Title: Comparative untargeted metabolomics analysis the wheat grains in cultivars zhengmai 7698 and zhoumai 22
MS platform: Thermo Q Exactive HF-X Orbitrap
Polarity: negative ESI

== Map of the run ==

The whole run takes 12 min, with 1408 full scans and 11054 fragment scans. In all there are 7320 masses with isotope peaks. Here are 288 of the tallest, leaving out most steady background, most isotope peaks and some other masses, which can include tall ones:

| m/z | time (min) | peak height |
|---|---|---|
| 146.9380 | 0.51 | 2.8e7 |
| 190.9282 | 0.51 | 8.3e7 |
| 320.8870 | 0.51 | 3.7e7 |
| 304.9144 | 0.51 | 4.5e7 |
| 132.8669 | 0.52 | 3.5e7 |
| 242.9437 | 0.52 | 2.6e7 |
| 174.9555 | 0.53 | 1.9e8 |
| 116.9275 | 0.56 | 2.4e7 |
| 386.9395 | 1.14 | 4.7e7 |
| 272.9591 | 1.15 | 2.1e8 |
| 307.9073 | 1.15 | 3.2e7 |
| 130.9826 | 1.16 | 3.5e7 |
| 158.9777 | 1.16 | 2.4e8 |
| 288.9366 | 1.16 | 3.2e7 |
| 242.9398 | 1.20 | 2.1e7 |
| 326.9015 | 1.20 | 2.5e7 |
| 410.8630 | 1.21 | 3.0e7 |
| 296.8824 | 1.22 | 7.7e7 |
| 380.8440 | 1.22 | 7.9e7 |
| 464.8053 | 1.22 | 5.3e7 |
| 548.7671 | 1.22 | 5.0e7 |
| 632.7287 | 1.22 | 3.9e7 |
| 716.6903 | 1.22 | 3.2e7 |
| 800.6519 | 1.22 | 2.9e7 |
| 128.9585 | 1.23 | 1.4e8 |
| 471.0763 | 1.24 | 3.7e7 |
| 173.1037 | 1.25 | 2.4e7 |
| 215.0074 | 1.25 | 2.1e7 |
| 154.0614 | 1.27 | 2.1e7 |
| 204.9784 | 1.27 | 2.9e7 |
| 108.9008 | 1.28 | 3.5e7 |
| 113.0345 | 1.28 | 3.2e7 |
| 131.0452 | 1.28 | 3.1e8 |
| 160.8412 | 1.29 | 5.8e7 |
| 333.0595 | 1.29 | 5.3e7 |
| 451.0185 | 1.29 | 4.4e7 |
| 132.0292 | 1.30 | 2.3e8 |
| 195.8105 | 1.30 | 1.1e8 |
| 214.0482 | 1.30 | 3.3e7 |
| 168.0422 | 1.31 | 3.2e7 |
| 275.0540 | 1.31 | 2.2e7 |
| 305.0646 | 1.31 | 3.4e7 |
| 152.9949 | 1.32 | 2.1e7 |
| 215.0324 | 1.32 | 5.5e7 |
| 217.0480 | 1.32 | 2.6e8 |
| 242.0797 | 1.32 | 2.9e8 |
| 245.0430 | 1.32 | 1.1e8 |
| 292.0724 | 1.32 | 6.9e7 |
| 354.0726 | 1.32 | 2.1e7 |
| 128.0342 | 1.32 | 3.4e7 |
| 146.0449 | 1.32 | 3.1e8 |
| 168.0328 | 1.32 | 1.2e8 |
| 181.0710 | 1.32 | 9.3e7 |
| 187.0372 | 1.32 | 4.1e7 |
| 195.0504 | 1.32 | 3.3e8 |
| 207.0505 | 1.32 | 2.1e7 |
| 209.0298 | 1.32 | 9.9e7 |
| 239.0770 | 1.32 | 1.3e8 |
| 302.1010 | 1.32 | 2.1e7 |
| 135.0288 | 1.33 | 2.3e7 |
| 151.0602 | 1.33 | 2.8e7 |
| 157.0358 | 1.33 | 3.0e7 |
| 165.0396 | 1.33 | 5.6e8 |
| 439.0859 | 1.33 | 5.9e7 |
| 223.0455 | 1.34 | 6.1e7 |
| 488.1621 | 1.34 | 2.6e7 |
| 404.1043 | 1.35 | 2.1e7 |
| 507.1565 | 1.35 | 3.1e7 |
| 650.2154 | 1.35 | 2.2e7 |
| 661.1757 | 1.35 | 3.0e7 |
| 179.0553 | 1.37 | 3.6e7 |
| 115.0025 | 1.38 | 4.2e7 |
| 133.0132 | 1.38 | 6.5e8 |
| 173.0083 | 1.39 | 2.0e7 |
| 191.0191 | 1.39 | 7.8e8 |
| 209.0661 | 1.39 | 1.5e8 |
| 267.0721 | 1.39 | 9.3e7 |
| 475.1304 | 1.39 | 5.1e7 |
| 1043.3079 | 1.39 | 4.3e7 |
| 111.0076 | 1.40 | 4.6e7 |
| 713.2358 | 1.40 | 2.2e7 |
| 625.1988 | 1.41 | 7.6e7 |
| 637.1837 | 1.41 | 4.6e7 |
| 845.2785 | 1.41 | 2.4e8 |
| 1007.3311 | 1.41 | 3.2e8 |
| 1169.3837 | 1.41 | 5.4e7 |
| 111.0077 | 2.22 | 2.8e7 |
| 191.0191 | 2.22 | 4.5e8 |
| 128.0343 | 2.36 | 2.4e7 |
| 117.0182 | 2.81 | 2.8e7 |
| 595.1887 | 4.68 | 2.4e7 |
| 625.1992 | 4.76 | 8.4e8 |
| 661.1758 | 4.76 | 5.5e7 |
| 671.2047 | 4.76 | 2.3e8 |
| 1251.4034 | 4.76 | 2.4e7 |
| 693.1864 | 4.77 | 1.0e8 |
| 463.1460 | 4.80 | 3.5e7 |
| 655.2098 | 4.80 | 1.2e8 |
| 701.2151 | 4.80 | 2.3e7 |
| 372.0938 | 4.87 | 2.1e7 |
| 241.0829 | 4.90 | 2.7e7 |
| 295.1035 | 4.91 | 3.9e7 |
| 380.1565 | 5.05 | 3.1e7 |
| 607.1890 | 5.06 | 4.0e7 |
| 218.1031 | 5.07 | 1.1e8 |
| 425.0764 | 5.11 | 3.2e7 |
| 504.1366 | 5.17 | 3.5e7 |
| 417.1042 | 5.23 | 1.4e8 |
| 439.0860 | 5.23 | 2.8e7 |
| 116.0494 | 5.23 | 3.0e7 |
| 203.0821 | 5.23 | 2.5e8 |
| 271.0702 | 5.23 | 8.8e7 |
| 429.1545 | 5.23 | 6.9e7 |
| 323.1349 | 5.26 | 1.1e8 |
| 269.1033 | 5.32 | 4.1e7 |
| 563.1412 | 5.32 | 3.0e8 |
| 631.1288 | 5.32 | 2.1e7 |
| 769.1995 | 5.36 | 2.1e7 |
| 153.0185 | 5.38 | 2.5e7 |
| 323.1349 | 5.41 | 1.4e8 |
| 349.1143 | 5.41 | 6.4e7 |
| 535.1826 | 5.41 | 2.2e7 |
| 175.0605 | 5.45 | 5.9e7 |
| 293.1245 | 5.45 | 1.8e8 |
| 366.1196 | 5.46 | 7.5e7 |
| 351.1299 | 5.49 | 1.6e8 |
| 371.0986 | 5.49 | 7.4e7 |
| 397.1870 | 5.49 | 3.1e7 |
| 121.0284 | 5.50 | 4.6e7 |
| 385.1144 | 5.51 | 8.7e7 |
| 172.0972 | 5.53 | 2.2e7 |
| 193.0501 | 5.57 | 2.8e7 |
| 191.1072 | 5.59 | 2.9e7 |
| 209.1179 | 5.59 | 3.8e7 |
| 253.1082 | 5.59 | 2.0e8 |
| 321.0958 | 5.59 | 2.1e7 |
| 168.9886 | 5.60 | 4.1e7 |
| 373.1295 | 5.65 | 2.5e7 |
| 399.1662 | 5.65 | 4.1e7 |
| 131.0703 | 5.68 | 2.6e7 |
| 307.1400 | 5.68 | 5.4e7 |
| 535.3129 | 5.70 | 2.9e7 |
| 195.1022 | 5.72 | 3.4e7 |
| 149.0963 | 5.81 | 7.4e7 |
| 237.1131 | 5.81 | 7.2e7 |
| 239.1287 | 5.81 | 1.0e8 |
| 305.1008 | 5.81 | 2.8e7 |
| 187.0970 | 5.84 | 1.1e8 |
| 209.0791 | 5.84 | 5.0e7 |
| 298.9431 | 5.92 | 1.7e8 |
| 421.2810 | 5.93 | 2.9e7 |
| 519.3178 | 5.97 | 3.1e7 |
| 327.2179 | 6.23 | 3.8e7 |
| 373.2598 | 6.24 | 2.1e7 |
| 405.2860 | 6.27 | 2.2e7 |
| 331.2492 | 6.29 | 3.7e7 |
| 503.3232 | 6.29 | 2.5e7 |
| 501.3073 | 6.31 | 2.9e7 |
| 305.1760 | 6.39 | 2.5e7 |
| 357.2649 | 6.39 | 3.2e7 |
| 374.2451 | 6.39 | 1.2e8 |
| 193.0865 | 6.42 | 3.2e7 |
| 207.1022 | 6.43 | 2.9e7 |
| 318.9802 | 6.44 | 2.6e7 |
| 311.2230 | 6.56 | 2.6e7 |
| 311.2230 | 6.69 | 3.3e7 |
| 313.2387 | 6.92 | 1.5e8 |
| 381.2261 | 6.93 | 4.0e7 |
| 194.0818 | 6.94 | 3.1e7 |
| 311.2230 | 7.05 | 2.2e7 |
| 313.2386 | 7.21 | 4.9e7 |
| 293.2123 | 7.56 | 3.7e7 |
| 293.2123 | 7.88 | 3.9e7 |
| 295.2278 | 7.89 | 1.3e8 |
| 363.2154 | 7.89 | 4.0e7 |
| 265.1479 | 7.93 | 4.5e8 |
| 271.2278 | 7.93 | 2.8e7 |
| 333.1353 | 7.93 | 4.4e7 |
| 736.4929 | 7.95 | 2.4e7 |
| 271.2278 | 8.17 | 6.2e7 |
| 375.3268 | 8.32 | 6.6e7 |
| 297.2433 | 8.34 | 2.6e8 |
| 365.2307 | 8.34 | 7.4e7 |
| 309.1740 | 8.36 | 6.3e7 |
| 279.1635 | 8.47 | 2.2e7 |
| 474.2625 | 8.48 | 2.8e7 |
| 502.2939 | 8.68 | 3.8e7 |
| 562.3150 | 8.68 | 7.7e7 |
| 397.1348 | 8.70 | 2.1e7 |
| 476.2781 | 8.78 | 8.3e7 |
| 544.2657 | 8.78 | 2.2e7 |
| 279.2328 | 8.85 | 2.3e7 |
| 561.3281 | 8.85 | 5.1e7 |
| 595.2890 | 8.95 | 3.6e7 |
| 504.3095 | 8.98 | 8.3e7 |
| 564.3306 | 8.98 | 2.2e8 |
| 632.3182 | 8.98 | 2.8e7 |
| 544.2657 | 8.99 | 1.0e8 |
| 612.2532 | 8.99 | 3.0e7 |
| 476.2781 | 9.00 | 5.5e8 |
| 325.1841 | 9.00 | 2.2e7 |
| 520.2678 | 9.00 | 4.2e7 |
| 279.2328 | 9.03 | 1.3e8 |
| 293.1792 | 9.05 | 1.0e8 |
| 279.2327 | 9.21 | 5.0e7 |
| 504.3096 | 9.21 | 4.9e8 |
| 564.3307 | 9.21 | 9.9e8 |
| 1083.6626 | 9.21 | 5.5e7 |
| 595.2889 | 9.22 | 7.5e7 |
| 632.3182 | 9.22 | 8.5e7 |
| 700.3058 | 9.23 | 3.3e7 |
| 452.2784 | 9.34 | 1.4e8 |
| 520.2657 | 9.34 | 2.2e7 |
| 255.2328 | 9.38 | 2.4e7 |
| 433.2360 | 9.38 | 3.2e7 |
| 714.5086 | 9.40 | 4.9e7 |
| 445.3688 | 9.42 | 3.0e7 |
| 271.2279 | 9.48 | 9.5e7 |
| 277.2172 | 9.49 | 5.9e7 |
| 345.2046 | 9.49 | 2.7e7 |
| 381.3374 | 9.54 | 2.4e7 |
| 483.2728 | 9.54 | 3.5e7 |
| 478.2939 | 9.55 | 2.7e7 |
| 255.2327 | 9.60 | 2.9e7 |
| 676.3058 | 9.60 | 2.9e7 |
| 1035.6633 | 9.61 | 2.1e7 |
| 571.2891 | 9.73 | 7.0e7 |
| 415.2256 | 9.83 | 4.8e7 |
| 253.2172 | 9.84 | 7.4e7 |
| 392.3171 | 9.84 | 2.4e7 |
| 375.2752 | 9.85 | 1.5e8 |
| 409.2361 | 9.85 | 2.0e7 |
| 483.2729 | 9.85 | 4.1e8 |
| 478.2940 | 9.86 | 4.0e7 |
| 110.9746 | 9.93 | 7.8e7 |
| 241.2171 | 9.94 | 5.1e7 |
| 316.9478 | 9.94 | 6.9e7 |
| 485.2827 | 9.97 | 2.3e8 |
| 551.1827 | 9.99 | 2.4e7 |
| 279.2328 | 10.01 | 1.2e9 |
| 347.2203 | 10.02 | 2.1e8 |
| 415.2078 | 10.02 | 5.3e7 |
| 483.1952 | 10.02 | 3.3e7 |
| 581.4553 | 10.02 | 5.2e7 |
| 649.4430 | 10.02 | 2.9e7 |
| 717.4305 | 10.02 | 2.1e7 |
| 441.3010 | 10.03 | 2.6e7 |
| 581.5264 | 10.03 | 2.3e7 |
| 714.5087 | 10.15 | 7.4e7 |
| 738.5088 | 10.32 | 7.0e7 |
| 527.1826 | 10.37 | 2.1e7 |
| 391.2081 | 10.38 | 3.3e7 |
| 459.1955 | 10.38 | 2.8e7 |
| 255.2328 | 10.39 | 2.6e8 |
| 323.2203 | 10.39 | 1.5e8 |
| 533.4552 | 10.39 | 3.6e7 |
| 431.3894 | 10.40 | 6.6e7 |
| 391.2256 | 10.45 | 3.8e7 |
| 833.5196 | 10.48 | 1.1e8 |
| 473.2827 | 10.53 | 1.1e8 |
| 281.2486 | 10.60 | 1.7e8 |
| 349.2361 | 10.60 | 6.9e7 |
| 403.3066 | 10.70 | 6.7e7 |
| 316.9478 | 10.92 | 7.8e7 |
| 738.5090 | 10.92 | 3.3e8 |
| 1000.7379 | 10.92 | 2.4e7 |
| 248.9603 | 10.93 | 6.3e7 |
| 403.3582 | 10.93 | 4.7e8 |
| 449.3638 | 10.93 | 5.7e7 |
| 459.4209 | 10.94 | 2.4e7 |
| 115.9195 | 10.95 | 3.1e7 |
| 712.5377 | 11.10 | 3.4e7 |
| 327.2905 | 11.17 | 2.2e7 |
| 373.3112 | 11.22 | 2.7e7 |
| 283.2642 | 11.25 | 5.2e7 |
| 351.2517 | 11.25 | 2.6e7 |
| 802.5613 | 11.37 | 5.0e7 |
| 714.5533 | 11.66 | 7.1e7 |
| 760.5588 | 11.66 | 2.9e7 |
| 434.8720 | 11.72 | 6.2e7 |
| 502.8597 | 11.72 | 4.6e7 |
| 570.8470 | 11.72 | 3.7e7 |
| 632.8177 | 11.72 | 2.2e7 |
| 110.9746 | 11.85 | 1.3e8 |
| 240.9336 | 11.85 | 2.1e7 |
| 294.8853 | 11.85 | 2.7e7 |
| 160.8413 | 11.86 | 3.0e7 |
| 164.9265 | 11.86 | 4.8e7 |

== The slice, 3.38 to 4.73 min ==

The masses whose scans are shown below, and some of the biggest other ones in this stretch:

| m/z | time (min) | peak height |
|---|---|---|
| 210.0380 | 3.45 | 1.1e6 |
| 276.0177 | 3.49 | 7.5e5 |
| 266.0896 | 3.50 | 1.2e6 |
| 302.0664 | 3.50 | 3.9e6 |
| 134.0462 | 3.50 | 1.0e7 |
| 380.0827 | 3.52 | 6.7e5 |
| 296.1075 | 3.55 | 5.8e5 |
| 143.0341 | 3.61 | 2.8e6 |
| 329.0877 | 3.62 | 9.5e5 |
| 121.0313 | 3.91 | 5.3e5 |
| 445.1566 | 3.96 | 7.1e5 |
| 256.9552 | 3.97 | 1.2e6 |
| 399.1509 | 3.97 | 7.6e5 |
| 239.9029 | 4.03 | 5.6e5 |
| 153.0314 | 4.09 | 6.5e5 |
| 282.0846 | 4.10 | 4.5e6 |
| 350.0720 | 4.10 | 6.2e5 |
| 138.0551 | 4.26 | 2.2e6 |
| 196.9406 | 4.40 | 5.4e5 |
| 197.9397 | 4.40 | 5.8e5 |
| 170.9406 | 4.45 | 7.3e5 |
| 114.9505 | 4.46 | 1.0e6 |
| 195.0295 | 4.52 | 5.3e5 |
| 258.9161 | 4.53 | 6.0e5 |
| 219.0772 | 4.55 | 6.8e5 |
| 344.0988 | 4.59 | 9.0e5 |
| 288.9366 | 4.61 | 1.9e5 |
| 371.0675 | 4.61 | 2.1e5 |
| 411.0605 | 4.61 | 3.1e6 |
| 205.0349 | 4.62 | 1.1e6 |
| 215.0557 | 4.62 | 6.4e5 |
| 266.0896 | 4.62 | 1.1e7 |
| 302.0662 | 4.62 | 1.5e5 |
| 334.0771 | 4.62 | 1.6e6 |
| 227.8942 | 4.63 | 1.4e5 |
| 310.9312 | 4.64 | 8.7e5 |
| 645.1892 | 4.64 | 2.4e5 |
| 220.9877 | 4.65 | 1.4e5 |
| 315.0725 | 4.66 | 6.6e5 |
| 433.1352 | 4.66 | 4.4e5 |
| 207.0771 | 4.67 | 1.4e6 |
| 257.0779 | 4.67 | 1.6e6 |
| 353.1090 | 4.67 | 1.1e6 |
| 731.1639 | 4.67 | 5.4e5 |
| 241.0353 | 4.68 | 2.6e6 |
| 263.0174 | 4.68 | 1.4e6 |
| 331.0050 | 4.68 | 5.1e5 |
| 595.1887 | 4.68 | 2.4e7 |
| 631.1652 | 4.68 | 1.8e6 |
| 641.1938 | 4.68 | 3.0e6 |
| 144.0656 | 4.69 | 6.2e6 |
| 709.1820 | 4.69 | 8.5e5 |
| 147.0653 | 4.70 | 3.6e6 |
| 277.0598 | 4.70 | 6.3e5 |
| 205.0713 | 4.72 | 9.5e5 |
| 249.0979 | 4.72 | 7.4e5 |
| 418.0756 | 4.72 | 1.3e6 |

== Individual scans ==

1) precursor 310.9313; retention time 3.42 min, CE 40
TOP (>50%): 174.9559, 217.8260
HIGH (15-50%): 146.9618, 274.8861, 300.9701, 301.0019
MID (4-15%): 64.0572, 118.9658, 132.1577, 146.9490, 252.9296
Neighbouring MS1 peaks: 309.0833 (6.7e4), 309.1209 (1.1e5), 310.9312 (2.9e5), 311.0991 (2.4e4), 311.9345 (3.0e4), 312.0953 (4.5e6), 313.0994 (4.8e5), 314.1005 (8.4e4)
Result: Likely inorganic or metal-containing ion. Estimated probability 0.80.

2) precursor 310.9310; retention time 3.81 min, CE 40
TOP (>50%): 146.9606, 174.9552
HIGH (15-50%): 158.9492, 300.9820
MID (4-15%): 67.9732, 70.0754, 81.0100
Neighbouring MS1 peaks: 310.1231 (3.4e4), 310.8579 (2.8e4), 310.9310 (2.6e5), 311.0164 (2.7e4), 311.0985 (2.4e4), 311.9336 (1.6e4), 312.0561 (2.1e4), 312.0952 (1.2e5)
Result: Likely inorganic or metal-containing ion. Estimated probability 0.65.

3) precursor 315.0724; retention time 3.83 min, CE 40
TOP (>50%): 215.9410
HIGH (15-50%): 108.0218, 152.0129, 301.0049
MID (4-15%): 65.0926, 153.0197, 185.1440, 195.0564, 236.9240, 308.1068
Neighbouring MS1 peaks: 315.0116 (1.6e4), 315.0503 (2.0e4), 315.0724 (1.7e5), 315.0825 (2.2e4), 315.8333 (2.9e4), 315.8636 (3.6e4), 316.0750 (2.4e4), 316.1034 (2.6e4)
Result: Tentative composition C13H15O9-. A better scan would help confirm this. Some main peaks are unassigned, so the spectrum may be mixed.

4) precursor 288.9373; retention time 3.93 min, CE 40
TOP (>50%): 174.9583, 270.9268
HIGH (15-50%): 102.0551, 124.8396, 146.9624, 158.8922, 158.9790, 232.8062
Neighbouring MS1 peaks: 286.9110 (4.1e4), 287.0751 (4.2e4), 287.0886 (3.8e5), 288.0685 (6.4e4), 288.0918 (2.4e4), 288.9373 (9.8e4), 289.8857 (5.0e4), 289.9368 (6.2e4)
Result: Likely inorganic or metal-containing ion. Estimated probability 0.65.

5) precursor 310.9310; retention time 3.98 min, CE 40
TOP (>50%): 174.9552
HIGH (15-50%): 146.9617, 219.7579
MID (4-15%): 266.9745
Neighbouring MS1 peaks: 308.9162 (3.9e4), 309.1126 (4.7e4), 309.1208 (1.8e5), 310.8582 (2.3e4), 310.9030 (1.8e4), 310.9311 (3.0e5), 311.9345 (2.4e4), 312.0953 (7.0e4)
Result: Likely inorganic or metal-containing ion. Estimated probability 0.65.

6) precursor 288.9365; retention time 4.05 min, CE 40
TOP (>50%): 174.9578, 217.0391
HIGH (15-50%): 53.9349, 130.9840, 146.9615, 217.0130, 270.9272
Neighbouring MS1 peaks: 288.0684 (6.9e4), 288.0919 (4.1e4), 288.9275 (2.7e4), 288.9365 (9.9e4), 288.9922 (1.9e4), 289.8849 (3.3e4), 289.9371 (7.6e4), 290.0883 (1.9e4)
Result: Likely inorganic or metal-containing ion. A better scan would help confirm this. Estimated probability 0.78.

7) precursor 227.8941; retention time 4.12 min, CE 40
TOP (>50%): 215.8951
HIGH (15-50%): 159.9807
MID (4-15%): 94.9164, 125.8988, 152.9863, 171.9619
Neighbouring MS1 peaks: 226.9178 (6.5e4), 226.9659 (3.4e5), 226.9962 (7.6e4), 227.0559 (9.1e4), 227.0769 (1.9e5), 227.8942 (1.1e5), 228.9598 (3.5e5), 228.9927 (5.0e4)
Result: Likely inorganic or metal-containing ion. Estimated probability 0.65.

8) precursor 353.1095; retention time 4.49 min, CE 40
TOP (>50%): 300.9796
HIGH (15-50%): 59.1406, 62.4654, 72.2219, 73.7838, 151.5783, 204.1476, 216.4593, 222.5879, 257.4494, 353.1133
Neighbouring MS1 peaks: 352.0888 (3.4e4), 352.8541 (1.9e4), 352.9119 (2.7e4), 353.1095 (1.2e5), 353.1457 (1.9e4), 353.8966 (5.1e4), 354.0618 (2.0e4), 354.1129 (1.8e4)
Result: Ion formula C13H21O11-; adduct and structure open. A better scan would help confirm this. Some main peaks are unassigned, so the spectrum may be mixed.

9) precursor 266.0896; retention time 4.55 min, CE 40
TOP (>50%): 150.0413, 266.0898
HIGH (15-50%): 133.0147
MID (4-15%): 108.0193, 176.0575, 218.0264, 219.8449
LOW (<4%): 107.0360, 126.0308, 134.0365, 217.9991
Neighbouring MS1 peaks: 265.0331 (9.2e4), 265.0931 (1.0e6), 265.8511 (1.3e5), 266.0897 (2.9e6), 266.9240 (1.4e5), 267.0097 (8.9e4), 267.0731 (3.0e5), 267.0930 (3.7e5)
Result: Level 2: 2'-Deoxyguanosine | C10H13N5O4 | [M-H]- | c12[nH]c(=N)nc(O)c1ncn2C1CC(O)C(CO)O1 Regioisomers cannot be ruled out by MS2. (Nucleosides, nucleotides, and analogues > Purine nucleosides).
Peak assignments: 107.0360: C4H3N4-; 108.0193: C4H2N3O-; 126.0308: C4H4N3O2-; 150.0413: C5H4N5O- (piece *n1cnc2c(O)nc(=N)[nH]c21); 266.0898: C10H12N5O4- precursor

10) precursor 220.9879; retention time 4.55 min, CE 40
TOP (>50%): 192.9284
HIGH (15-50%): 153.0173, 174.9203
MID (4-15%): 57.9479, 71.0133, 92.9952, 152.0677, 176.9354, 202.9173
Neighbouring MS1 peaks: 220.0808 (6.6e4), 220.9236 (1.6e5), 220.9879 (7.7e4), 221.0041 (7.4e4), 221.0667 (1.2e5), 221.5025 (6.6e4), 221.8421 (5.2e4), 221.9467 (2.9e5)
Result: Likely inorganic or metal-containing ion. Estimated probability 0.80. The spectrum may be mixed.

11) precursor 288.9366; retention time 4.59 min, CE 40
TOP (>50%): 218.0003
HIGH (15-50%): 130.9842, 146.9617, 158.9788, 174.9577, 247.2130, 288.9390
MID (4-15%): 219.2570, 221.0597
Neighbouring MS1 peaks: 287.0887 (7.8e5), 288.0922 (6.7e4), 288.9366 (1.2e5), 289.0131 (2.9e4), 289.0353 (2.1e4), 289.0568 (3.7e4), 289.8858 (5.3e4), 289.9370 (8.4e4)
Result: Likely inorganic or metal-containing ion. A better scan would help confirm this. Estimated probability 0.78.

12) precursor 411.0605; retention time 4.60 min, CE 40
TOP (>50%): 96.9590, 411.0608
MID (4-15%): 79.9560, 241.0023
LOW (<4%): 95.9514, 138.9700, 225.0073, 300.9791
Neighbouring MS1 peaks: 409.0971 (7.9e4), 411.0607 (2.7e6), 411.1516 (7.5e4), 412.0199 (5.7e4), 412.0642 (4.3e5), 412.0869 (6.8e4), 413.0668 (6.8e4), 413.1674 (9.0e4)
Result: Candidate ion formulas, none certain: C15H15N4O8S- 0.08.

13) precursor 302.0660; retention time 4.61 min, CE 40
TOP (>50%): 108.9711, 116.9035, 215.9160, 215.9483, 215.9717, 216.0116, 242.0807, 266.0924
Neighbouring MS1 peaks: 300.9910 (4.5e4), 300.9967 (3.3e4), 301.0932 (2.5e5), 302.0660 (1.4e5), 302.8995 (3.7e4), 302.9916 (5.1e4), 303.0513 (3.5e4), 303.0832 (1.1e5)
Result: Elutes with scan 9, and together they fit one molecule, C10H13N5O4, as [M-H]- there and [M+Cl]- here. Going by this scan only: Likely inorganic or metal-containing ion. Estimated probability 0.65.

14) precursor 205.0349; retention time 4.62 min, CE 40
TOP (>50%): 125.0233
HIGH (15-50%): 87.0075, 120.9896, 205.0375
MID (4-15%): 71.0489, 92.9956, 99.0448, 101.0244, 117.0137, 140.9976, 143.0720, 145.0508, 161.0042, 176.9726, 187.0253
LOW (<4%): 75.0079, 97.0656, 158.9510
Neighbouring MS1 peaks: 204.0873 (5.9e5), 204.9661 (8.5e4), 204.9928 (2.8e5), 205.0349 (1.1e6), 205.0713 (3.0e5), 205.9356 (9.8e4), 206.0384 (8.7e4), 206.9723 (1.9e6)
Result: Tentative composition C7H9O7-. Estimated probability 0.82. Class: Carboxylic acids and derivatives.
Peak assignments: 71.0489: C4H7O-; 87.0075: C3H3O3-; 99.0448: C5H7O2-; 101.0244: C4H5O3-; 125.0233: C6H5O3-

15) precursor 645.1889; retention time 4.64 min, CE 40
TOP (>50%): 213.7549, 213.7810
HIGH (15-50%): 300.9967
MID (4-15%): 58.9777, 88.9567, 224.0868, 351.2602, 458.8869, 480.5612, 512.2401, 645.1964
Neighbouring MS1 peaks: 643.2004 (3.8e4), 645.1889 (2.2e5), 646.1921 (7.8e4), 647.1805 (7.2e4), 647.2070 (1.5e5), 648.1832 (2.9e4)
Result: Tentative composition C24H37O20-. A better scan would help confirm this. Some main peaks are unassigned, so the spectrum may be mixed.

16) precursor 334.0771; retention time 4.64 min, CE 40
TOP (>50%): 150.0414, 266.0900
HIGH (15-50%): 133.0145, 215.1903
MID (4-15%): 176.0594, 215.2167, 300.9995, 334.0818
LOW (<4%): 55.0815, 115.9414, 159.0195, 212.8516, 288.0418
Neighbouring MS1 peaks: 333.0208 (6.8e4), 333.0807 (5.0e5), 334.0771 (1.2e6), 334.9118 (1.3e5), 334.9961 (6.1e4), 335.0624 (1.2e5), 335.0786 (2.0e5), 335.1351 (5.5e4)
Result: Elutes with scan 9, and the two masses fit one molecule, C10H13N5O4, as [M-H]- there and [M-H+HCOONa]- here. The ion is then C11H13N5NaO6-.

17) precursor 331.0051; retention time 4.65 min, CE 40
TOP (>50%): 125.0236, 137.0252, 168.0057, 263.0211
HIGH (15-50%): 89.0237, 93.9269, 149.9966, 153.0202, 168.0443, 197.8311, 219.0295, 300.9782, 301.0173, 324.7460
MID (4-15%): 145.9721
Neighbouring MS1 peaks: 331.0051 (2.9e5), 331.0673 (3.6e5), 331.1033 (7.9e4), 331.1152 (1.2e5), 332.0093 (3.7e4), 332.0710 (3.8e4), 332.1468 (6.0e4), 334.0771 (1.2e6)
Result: Not annotated. The spectrum may be mixed.

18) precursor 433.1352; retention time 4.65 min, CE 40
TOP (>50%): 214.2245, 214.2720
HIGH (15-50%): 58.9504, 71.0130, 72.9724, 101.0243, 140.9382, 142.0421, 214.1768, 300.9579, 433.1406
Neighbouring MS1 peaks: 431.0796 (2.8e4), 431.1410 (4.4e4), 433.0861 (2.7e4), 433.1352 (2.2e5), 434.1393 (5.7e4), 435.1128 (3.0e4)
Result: Tentative composition C18H25O12-. A better scan would help confirm this. Some main peaks are unassigned, so the spectrum may be mixed.

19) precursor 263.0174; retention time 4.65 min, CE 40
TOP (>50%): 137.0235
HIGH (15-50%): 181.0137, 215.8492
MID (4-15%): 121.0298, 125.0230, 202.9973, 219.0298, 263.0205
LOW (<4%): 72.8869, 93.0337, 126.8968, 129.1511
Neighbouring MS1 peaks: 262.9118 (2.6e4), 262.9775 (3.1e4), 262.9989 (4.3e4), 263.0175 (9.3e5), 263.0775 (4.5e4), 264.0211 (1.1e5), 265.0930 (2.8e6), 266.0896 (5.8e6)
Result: Ion formula C10H8NaO7-; adduct and structure open. Another ion of the same compound would help confirm this. Estimated probability 0.92.
Peak assignments: 125.0230: C6H5O3-; 137.0235: C7H5O3-; 181.0137: C8H5O5-

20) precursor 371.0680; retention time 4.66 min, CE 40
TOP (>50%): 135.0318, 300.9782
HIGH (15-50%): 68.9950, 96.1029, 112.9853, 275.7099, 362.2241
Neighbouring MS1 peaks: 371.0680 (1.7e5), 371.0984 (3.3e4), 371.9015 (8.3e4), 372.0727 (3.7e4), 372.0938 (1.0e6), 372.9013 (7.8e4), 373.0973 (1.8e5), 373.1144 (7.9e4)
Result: Candidate ion formulas, none certain: C16H14F3N2O3S- 0.12.

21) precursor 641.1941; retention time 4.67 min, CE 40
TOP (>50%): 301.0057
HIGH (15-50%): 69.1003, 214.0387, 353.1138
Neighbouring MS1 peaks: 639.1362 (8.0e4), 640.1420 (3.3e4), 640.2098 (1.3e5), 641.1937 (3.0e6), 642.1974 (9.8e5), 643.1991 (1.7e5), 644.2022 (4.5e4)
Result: Ion formula C25H37O19-; adduct and structure open. Another ion of the same compound would help confirm this.

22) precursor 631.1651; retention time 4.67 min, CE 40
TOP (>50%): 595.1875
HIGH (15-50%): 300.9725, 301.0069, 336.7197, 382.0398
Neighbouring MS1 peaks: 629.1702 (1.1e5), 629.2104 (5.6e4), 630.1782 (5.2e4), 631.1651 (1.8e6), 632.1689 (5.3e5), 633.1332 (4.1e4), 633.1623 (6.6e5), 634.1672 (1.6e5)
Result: Comes out with scan 21, and the two masses fit one molecule, C24H36O17, as [M+HCOO]- there and [M+Cl]- here. The ion is then C24H36ClO17-.

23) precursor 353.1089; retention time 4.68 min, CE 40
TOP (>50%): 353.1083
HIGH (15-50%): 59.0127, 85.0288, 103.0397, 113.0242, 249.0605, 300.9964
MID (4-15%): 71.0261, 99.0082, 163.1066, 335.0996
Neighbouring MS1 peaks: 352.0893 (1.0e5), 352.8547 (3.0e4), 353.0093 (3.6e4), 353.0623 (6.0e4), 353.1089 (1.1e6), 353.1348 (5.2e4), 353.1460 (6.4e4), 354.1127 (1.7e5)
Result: Ion formula C13H21O11-; adduct and structure open. Estimated probability 1.00.
Peak assignments: 59.0127: C2H3O2-; 85.0288: C4H5O2-; 99.0082: C4H3O3-; 103.0397: C4H7O3-; 113.0242: C5H5O3-; 249.0605: C9H13O8-; 353.1083: C13H21O11- precursor

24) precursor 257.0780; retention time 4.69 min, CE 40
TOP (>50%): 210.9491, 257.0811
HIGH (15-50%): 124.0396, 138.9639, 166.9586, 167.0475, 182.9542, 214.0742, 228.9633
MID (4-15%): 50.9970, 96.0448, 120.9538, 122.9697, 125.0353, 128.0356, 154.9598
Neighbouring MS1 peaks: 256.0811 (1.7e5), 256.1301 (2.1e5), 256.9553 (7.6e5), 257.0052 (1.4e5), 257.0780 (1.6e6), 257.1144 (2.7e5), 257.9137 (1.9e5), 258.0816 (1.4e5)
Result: Likely inorganic or metal-containing ion. Estimated probability 0.80.

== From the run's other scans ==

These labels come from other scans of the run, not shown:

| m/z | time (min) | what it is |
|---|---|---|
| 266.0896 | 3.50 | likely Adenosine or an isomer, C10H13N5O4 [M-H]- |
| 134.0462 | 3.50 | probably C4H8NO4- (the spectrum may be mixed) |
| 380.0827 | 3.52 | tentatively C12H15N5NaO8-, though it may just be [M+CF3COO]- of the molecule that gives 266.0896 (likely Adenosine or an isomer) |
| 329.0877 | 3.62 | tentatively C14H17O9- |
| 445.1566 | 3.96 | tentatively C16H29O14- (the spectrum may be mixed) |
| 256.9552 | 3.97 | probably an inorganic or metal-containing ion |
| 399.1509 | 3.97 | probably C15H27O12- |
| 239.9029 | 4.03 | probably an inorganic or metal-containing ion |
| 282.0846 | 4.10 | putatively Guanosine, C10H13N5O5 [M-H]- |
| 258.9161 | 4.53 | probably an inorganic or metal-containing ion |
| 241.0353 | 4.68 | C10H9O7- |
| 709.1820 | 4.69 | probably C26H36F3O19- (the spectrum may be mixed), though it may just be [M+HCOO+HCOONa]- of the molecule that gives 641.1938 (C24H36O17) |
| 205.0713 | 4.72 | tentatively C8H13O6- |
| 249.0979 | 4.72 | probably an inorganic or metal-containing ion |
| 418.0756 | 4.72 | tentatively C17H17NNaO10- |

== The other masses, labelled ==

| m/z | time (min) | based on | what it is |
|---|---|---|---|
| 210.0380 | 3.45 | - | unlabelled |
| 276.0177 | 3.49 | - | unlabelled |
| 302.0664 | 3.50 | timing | probably [M+Cl]- of the molecule that gives 266.0896 (likely Adenosine or an isomer) |
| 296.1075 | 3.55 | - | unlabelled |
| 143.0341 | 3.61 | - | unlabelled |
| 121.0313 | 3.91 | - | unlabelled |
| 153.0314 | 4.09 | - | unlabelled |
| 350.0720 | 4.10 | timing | probably [M-H+HCOONa]- of the molecule that gives 282.0846 (putatively Guanosine) |
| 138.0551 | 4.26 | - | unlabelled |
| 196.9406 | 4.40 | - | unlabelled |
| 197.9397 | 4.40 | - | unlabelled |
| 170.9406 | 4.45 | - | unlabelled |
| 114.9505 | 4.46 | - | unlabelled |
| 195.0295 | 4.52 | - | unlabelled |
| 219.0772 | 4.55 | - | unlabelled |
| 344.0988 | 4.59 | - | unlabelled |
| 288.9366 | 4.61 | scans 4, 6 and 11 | probably an inorganic or metal-containing ion |
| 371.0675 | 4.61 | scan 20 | unlabelled |
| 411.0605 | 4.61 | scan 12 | unlabelled |
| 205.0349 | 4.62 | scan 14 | tentatively C7H9O7- |
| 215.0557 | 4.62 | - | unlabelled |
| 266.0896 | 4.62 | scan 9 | putatively 2'-Deoxyguanosine, C10H13N5O4 [M-H]- |
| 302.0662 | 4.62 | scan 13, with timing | probably [M+Cl]- of the molecule that gives 266.0896 (putatively 2'-Deoxyguanosine) |
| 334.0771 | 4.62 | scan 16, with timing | probably [M-H+HCOONa]- of the molecule that gives 266.0896 (putatively 2'-Deoxyguanosine) |
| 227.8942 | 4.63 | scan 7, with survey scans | probably an isotope peak of 225.8971 |
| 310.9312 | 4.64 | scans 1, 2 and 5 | probably an inorganic or metal-containing ion |
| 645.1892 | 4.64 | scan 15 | tentatively C24H37O20- (the spectrum may be mixed) |
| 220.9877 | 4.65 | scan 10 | probably an inorganic or metal-containing ion |
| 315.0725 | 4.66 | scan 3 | tentatively C13H15O9- (the spectrum may be mixed) |
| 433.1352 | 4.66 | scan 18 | tentatively C18H25O12- (the spectrum may be mixed) |
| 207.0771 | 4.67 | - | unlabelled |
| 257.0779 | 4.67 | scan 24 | probably an inorganic or metal-containing ion |
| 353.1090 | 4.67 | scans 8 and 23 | probably C13H21O11- (the spectrum may be mixed) |
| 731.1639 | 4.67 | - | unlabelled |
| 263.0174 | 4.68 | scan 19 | probably C10H8NaO7- |
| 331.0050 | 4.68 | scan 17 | unlabelled |
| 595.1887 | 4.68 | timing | probably [M-H]- of the molecule that gives 641.1938 (C24H36O17) |
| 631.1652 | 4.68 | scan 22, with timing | probably [M+Cl]- of the molecule that gives 641.1938 (C24H36O17) |
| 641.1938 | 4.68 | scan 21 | probably C25H37O19-, which with 595.1887 and 631.1652 fits [M+HCOO]- of C24H36O17 |
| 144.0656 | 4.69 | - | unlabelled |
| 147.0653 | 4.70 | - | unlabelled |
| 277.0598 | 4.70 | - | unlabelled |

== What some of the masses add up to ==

- At 3.50 min, 2 masses probably come from one molecule, likely Adenosine or an isomer (C10H13N5O4): 266.0896 [M-H]- and 302.0664 [M+Cl]-.
- At 4.10 min, 2 masses probably come from one molecule, putatively Guanosine (C10H13N5O5): 282.0846 [M-H]- and 350.0720 [M-H+HCOONa]-.
- At 4.62 min, 3 masses probably come from one molecule, putatively 2'-Deoxyguanosine (C10H13N5O4): 266.0896 [M-H]-, 302.0662 [M+Cl]- and 334.0771 [M-H+HCOONa]-.
- At 4.68 min, 3 masses probably come from one molecule, C24H36O17: 641.1938 [M+HCOO]-, 595.1887 [M-H]- and 631.1652 [M+Cl]-.